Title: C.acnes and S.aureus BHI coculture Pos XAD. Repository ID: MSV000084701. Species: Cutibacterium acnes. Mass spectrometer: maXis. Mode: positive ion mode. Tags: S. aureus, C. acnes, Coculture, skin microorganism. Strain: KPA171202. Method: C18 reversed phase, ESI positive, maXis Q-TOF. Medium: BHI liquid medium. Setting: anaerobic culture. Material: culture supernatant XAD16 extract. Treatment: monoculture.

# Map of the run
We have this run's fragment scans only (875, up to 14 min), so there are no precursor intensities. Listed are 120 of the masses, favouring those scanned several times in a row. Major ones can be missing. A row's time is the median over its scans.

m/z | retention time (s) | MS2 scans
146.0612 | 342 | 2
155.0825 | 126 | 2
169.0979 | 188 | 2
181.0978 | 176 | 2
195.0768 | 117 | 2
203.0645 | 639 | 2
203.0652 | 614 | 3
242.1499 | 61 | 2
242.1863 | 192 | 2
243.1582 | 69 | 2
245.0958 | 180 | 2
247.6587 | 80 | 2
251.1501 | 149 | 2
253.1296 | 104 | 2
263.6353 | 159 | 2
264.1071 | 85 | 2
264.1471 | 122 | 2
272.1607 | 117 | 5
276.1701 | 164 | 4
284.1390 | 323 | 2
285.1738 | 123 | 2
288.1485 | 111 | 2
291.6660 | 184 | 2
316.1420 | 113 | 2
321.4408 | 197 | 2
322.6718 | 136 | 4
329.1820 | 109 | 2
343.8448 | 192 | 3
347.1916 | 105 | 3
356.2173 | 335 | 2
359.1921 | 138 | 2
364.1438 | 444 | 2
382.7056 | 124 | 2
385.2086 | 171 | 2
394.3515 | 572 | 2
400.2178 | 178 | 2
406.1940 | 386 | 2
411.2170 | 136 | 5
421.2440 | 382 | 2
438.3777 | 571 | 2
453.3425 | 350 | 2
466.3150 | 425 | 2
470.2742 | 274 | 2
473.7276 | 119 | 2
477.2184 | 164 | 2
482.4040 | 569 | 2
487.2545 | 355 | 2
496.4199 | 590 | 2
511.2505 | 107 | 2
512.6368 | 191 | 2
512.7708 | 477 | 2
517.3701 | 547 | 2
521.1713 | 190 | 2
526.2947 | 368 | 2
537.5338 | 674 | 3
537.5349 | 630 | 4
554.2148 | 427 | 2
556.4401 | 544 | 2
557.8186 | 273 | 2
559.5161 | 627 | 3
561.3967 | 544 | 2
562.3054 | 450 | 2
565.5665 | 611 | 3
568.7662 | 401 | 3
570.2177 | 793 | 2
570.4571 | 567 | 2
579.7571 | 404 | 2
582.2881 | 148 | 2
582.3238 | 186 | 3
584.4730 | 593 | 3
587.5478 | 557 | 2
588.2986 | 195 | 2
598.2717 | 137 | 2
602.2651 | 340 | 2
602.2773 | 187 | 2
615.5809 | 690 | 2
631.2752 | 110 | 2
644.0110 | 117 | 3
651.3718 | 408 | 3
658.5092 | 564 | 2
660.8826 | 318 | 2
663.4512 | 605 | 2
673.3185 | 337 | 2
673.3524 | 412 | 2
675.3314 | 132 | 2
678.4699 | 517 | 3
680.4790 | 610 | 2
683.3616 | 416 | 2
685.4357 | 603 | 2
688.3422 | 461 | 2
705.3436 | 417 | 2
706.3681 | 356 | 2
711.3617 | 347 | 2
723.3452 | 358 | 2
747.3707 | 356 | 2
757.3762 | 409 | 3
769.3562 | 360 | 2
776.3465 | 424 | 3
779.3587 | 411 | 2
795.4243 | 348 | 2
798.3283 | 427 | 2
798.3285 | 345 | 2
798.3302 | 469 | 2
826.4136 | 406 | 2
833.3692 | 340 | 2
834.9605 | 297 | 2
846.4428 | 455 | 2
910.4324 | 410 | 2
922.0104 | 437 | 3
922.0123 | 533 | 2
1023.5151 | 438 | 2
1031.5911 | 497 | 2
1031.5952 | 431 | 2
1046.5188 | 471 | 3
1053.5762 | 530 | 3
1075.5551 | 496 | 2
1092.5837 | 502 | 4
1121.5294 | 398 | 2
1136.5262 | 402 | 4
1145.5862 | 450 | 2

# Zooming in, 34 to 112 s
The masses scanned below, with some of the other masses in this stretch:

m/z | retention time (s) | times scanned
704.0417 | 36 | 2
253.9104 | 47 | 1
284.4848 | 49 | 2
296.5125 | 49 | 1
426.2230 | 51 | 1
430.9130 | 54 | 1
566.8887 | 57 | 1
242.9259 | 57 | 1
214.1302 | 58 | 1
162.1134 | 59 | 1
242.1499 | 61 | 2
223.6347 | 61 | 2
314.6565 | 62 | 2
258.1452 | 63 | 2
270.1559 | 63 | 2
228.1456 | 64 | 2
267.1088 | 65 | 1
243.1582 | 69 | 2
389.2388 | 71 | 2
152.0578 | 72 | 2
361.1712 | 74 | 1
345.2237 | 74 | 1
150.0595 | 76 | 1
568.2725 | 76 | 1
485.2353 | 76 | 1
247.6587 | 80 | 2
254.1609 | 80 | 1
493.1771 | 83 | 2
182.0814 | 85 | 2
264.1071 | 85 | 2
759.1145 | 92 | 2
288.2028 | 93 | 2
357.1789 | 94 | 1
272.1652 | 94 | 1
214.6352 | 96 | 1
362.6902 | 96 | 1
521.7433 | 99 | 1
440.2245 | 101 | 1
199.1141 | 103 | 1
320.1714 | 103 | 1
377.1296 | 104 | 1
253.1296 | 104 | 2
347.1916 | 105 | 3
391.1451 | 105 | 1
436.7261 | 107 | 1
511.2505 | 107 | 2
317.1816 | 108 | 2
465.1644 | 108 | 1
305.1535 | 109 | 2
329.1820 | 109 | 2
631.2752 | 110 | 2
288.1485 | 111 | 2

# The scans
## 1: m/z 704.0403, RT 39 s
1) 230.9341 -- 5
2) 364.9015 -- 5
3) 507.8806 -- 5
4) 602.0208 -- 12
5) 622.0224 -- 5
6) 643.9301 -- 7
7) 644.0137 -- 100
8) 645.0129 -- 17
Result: Formula C19H21ClF3N3O20 ([M+H]+), rings plus double bonds: 9. No structure assigned.

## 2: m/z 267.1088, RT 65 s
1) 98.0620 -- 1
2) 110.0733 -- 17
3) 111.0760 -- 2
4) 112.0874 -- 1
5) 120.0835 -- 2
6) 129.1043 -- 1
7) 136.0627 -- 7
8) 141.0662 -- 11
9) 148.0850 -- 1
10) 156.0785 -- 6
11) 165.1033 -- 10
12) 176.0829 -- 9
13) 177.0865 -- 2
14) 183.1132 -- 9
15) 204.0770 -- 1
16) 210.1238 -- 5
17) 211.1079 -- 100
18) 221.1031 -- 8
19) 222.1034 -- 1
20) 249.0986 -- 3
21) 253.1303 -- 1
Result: Ion C11H15N4O4+, likely [M+H]+ of C11H14N4O4; structure open. Confidence 0.83. Likely class: Carboxylic acids and derivatives.
Possible structures for C11H14N4O4 [M+H]+ (probability): O=C1CCC(C(=O)NC(Cc2cnc[nH]2)C(=O)O)N1: 0.22 | none of these: 0.78

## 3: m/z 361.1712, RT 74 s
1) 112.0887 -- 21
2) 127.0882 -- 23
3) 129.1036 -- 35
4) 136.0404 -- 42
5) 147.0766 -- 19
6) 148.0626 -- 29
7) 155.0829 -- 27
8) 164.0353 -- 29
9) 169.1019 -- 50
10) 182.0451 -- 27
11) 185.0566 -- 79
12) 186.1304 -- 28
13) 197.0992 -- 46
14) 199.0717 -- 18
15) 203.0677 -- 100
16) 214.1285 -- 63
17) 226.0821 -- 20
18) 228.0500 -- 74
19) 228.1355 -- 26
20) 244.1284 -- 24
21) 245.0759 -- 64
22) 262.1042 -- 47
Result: Peaks explained: 228.0500 C9H10NO6+, 203.0677 C7H11N2O5+, 185.0566 C7H9N2O4+. [M+H]+ of C14H24N4O7; a weak lead is Val-Asn-Glu, CC(C)C(N)C(=O)NC(CC(N)=O)C(=O)NC(CCC(=O)O)C(=O)O or something close to it. Confidence 0.51.

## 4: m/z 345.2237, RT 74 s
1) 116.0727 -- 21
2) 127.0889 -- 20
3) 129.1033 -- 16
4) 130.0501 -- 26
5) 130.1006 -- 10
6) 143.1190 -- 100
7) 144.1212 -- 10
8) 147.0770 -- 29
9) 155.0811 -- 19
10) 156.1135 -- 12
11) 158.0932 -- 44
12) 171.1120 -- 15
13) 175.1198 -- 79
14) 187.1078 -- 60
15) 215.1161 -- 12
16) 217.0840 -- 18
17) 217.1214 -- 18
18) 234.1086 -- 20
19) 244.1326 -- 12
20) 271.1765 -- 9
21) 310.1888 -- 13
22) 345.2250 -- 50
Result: [M+H]+ of C14H28N6O4; a weak lead is Gly-Ile-Arg, CCC(C)C(NC(=O)CN)C(=O)NC(CCCN=C(N)N)C(=O)O or something close to it. Confidence 0.50. Likely class: Polypeptides.

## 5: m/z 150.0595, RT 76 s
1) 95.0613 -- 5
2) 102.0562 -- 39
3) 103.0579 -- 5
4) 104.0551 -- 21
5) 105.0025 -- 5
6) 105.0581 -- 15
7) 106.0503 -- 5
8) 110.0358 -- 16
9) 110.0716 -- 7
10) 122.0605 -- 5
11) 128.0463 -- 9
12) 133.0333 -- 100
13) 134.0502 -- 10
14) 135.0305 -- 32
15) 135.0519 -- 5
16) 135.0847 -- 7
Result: Neutral losses: NH3 to 133.0333, CH2O2 to 104.0551, CH4S to 102.0562. Fragments with one fitting formula: 102.0562 C4H8NO2+.

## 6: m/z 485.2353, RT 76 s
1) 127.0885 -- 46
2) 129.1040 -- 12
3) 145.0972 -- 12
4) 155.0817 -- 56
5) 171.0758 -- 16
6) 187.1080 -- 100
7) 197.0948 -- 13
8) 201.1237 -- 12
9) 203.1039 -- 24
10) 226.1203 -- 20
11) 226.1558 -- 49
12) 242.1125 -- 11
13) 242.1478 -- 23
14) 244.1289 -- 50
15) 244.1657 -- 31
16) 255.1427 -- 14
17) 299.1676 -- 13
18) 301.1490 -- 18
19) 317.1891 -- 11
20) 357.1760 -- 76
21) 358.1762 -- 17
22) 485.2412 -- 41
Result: Best ion formula, uncertain: C20H33N6O8+. This spectrum alone may not be enough to confirm it. Confidence 0.63.

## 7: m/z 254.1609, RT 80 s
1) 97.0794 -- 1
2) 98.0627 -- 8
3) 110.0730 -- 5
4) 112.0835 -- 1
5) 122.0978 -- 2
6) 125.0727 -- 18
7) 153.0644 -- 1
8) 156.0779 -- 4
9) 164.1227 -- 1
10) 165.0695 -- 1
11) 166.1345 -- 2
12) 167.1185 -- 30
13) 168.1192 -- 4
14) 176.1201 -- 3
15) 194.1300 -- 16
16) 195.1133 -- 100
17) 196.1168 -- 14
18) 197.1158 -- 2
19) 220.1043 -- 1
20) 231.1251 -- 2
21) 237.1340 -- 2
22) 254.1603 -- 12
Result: [M+H]+ of C11H19N5O2; a weak lead is Verpacamide A, NC(N)=NCCCC1NC(=O)C2CCCN2C1=O or something close to it. Confidence 0.67. Likely class: Carboxylic acids and derivatives.

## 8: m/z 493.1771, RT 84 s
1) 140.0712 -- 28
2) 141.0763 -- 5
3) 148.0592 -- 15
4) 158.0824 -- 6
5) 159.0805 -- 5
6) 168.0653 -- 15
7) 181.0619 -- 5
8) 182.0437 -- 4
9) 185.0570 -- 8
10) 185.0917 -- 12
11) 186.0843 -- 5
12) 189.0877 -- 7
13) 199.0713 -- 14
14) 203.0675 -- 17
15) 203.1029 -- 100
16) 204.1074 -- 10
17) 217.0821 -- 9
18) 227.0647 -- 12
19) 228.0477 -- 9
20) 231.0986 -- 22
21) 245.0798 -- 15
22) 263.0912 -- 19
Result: Ion C18H29N4O12+, likely [M+H]+ of C18H28N4O12; structure open. Confidence 0.89. Likely class: Polypeptides.
Possible structures for C18H28N4O12 [M+H]+ (probability): CC(O)C(N)C(=O)NC(CCC(=O)O)C(=O)NC(CC(=O)O)C(=O)NC(CCC(=O)O)C(=O)O (in silico): 0.12 | none of these: 0.88

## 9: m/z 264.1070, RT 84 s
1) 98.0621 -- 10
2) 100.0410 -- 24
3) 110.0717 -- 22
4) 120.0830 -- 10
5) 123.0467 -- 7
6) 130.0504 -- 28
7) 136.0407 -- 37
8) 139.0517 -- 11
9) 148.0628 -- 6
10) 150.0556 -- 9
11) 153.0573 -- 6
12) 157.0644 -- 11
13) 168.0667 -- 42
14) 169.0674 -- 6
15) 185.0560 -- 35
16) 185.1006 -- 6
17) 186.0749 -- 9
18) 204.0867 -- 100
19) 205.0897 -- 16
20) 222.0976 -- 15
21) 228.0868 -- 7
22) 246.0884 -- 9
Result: Ion C10H18NO7+, likely [M+H]+ of C10H17NO7; structure open. A better scan would help confirm this. Confidence 0.81.

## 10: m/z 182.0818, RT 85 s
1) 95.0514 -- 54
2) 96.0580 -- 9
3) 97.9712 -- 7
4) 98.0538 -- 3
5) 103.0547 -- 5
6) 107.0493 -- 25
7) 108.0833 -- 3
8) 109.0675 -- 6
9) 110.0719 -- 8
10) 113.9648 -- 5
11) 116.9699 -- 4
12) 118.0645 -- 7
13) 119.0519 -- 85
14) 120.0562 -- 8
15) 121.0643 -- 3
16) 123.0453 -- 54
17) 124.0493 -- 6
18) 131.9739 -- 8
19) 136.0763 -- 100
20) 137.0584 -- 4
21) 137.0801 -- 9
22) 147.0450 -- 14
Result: Neutral losses: H2O + NH3 to 147.0450, CH2O2 to 136.0763, C2H5NO2 to 107.0493. Fragments with one fitting formula: 136.0763 C8H10NO+, 103.0547 C8H7+.

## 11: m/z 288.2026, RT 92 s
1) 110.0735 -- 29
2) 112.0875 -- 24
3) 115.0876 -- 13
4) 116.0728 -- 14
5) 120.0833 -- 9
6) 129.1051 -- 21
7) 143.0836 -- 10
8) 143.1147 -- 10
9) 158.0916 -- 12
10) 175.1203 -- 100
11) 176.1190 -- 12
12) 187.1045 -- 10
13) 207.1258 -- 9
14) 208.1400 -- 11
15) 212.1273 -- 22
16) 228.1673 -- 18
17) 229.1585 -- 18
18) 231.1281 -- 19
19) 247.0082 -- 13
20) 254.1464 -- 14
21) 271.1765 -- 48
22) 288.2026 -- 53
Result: Assigned ions: 271.1765 C12H23N4O3+, 115.0876 C5H11N2O+, 112.0875 C5H10N3+. Ion C12H26N5O3+, likely [M+H]+ of C12H25N5O3; structure open. Confidence 0.77. Likely class: Carboxylic acids and derivatives.

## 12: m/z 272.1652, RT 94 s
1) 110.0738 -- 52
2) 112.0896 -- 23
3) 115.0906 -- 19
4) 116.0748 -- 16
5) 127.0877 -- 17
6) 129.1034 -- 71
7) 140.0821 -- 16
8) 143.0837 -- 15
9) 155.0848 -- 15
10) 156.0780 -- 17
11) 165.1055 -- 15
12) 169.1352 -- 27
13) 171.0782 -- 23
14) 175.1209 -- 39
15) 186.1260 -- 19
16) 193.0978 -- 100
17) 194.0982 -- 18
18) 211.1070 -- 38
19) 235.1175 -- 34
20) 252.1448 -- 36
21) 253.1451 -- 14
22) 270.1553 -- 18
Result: No confident match or formula.

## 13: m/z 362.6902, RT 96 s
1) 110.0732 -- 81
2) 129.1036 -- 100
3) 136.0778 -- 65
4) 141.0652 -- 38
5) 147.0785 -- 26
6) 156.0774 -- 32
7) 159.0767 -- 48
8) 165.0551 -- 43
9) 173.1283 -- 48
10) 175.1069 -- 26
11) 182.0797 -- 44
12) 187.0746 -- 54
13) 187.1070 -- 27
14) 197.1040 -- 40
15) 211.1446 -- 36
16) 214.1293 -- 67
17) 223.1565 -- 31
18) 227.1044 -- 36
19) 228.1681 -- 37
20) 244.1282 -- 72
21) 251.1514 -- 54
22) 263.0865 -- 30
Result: Fragments with one fitting formula: 159.0767 C6H11N2O3+.

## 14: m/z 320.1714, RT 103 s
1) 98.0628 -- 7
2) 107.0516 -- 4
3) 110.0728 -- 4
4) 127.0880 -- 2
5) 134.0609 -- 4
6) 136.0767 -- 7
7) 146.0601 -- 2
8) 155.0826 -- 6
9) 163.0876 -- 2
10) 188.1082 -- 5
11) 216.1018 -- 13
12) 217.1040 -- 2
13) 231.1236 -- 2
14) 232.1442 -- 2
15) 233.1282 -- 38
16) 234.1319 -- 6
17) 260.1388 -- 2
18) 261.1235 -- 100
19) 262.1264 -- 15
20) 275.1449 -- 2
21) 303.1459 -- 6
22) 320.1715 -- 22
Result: [M+H]+ of C15H21N5O3; a weak lead is N=C(N)NCCCC1NC(=O)C(Cc2ccc(O)cc2)NC1=O or something close to it. Confidence 0.67.

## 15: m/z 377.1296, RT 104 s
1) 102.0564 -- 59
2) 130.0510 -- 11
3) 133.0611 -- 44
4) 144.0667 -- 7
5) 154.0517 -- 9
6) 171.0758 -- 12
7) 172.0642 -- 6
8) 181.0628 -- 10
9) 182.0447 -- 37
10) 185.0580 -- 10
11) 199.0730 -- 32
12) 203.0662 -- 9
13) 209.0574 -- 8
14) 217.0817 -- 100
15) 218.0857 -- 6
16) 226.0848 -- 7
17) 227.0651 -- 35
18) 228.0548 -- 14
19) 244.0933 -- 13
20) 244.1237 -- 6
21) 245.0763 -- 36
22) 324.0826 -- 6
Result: [M+H]+ of C13H20N4O9; a weak lead is Asp-Glu-Asn, NC(=O)CC(NC(=O)C(CCC(=O)O)NC(=O)C(N)CC(=O)O)C(=O)O or something close to it. Confidence 0.63.

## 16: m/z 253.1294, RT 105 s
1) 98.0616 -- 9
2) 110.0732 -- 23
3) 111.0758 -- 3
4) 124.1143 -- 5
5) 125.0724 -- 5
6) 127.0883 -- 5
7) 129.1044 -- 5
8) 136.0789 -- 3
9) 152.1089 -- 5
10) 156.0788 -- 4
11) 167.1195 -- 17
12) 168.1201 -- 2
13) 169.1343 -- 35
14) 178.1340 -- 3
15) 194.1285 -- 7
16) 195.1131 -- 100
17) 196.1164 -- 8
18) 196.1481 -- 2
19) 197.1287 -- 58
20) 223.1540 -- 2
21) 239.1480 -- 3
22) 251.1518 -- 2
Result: [M+H]+ of C11H16N4O3; a weak lead is Pro-His, O=C(O)C(Cc1cnc[nH]1)NC(=O)C1CCCN1 or something close to it. Confidence 0.51. Likely class: Carboxylic acids and derivatives.
Possible structures for C11H16N4O3 [M+H]+ (probability): Pro-His, O=C(O)C(Cc1cnc[nH]1)NC(=O)C1CCCN1: 0.39 | Histidylproline, NC(Cc1c[nH]cn1)C(=O)N1CCCC1C(=O)O: 0.06 | none of these: 0.55

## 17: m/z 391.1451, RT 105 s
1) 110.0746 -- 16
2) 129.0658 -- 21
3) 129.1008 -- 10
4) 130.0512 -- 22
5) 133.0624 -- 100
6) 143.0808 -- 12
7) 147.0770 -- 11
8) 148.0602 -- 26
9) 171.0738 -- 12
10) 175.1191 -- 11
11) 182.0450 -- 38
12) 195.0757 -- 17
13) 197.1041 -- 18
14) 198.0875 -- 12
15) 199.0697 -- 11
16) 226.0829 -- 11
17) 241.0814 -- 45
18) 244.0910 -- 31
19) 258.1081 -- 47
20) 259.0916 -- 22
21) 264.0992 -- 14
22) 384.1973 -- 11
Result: Assigned ions: 258.1081 C10H16N3O5+, 241.0814 C10H13N2O5+, 182.0450 C8H8NO4+. The ion is C14H23N4O9+. Confidence 0.98.

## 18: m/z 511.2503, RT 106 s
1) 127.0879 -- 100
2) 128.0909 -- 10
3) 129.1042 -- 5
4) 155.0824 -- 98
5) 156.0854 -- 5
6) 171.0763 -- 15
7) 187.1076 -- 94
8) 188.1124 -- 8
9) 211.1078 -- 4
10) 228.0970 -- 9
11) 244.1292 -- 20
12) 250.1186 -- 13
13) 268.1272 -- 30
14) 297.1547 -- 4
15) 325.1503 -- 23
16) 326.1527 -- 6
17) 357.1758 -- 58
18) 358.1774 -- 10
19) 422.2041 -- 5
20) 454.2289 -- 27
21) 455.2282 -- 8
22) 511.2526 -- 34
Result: The ion is C22H35N6O8+. Confidence 0.98. Likely class: Polypeptides.

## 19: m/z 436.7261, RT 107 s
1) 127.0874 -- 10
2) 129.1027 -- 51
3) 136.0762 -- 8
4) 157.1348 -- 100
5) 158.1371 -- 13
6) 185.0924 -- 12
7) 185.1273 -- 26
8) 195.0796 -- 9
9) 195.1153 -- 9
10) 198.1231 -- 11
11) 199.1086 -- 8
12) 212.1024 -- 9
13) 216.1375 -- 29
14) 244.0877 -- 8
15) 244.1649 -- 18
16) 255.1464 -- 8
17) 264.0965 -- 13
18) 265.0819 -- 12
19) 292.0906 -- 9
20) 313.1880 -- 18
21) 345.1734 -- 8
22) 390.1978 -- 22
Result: Fragments with one fitting formula: 157.1348 C8H17N2O+, 136.0762 C8H10NO+, 129.1027 C6H13N2O+, 127.0874 C6H11N2O+.

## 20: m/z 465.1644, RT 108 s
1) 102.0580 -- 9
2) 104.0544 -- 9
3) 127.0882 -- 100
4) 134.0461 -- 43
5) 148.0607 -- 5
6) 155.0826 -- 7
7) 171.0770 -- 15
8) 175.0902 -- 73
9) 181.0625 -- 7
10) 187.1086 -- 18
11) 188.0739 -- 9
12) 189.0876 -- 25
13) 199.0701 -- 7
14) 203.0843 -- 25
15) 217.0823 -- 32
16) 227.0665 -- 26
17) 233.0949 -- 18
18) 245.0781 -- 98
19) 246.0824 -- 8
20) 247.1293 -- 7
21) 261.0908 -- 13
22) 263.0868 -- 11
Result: Assigned product ions: 245.0781 C9H13N2O6+, 217.0823 C8H13N2O5+, 175.0902 C7H15N2OS+. Ion C17H29N4O9S+, likely [M+H]+ of C17H28N4O9S; structure open. Confidence 0.99. Likely class: Polypeptides.
Possible structures for C17H28N4O9S [M+H]+ (probability): CSCCC(NC(=O)C(C)N)C(=O)NC(CCC(=O)O)C(=O)NC(CC(=O)O)C(=O)O (in silico): 0.22 | none of these: 0.78

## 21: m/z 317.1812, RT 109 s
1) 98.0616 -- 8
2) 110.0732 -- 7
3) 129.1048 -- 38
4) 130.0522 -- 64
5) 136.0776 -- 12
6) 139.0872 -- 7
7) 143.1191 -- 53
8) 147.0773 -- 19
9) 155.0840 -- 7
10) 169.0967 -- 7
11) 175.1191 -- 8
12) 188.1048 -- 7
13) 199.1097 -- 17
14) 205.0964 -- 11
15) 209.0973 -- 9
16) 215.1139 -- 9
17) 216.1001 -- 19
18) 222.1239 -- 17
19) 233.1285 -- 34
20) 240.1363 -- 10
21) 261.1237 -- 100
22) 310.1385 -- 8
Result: Ion C13H25N4O5+, likely [M+H]+ of C13H24N4O5; structure open. Confidence 0.76.

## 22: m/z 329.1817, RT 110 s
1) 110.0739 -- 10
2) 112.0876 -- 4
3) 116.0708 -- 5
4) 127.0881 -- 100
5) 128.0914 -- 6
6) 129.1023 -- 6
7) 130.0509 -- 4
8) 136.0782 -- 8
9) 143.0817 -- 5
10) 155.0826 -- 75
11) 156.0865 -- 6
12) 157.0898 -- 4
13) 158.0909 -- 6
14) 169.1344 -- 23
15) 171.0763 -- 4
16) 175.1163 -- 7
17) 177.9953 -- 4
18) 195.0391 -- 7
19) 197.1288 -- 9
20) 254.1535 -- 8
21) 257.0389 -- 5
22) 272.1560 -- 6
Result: The ion is C14H25N4O5+. Another ion of the same compound would help confirm this.

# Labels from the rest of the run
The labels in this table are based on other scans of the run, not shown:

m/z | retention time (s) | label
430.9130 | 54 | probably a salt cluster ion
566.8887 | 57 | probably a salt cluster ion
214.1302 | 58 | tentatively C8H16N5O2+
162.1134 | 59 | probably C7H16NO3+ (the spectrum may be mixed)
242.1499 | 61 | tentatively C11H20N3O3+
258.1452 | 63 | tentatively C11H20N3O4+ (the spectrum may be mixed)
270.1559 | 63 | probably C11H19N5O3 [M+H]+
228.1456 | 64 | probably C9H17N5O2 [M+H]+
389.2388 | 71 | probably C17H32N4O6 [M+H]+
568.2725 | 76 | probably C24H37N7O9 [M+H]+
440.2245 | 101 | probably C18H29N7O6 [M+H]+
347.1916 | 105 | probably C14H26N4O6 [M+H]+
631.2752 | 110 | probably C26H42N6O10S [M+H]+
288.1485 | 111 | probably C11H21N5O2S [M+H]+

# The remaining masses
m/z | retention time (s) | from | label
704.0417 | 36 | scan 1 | probably C19H21ClF3N3O20 [M+H]+
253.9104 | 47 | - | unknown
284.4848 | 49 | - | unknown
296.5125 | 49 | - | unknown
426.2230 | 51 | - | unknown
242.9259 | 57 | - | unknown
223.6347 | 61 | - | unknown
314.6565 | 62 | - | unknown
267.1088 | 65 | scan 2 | probably C11H14N4O4 [M+H]+
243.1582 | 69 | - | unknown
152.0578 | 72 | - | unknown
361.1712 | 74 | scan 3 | tentatively Val-Asn-Glu or an isomer, C14H24N4O7 [M+H]+
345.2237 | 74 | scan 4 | tentatively Gly-Ile-Arg or an isomer, C14H28N6O4 [M+H]+
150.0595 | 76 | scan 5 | unknown
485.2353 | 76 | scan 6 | tentatively C20H33N6O8+
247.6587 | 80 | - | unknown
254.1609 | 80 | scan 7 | tentatively Verpacamide A or an isomer, C11H19N5O2 [M+H]+
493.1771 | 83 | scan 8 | probably C18H28N4O12 [M+H]+
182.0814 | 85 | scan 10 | unknown
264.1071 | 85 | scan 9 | probably C10H17NO7 [M+H]+
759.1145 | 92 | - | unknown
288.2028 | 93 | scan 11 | probably C12H25N5O3 [M+H]+
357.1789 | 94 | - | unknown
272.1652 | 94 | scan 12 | unknown
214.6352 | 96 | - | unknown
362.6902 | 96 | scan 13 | unknown
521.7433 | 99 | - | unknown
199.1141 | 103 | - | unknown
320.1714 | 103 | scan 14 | tentatively N=C(N)NCCCC1NC(=O)C(Cc2ccc(O)cc2)NC1=O or an isomer, C15H21N5O3 [M+H]+
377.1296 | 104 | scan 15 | tentatively Asp-Glu-Asn or an isomer, C13H20N4O9 [M+H]+
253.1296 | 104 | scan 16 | tentatively Pro-His or an isomer, C11H16N4O3 [M+H]+
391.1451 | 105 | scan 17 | C14H23N4O9+
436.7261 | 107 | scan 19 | unknown
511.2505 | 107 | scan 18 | C22H35N6O8+
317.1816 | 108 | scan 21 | probably C13H24N4O5 [M+H]+
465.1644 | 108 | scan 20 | probably C17H28N4O9S [M+H]+
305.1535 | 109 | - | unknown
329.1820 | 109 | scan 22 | probably C14H25N4O5+